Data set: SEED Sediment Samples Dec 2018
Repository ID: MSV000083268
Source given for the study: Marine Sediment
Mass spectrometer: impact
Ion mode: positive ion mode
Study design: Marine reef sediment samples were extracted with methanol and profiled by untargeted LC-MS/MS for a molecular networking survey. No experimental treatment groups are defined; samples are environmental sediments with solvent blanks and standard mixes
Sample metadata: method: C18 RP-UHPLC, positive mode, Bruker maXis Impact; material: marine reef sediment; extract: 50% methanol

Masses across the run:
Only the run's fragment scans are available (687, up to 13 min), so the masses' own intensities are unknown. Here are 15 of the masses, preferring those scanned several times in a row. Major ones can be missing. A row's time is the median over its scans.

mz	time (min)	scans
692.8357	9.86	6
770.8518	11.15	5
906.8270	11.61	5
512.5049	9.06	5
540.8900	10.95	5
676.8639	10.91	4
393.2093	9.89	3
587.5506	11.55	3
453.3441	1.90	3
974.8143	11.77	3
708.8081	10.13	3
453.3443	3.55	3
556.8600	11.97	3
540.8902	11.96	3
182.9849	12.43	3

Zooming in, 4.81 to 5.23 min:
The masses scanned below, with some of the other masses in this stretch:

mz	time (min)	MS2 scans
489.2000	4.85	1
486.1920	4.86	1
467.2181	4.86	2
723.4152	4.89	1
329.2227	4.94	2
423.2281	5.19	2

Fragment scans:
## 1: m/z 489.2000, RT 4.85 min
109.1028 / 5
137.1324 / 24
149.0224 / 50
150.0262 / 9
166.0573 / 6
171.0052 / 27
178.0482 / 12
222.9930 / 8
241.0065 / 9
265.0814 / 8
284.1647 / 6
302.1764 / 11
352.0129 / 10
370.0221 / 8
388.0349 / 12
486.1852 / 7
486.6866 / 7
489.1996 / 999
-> C26H30N2NaO6+; most likely C26H30N2O6 as [M+Na]+. No structure assigned. Another ion of the same compound would help confirm this.
Peaks:
  137.1324: C10H17+
  149.0224: C8H5O3+
  178.0482: C7H9NNaO3+
  265.0814: C12H13N2O5+
  284.1647: C18H22NO2+
  302.1764: C21H22N2+•
  489.1996: C26H30N2NaO6+ precursor

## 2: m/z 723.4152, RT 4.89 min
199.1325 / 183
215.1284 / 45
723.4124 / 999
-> Ion formula probably C35H63O15+. This scan alone may not settle the call.
Peaks:
  199.1325: C11H19O3+
  215.1284: C11H19O4+
  723.4124: C35H63O15+ precursor

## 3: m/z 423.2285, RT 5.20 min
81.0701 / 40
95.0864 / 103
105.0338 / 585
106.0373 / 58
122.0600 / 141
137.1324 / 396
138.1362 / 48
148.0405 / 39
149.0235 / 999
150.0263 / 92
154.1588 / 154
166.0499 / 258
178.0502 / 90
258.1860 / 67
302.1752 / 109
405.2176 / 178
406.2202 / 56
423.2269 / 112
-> C25H31N2O4+; most likely C25H30N2O4 as [M+H]+. No structure assigned. Likely class: Benzene and substituted derivatives.
Peaks:
  81.0701: C6H9+
  105.0338: C7H5O+
  122.0600: C7H8NO+
  137.1324: C10H17+
  149.0235: C8H5O3+
  154.1588: C10H20N+
  166.0499: C8H8NO3+
  178.0502: C9H8NO3+
  302.1752: C18H24NO3+
  405.2176: C25H29N2O3+
  423.2269: C25H31N2O4+ precursor

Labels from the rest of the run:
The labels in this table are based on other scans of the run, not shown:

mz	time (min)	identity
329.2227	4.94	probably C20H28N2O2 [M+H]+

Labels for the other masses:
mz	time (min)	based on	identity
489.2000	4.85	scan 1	probably C26H30N2O6 [M+Na]+
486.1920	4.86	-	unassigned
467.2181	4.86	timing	probably [M+H]+ of the molecule that gives 489.2000 (C26H30N2O6)
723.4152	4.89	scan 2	tentatively C35H63O15+
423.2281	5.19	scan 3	probably C25H30N2O4 [M+H]+

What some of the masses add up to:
- At 4.85 min, 2 masses probably come from one molecule, C26H30N2O6: 489.2000 [M+Na]+ and 467.2181 [M+H]+.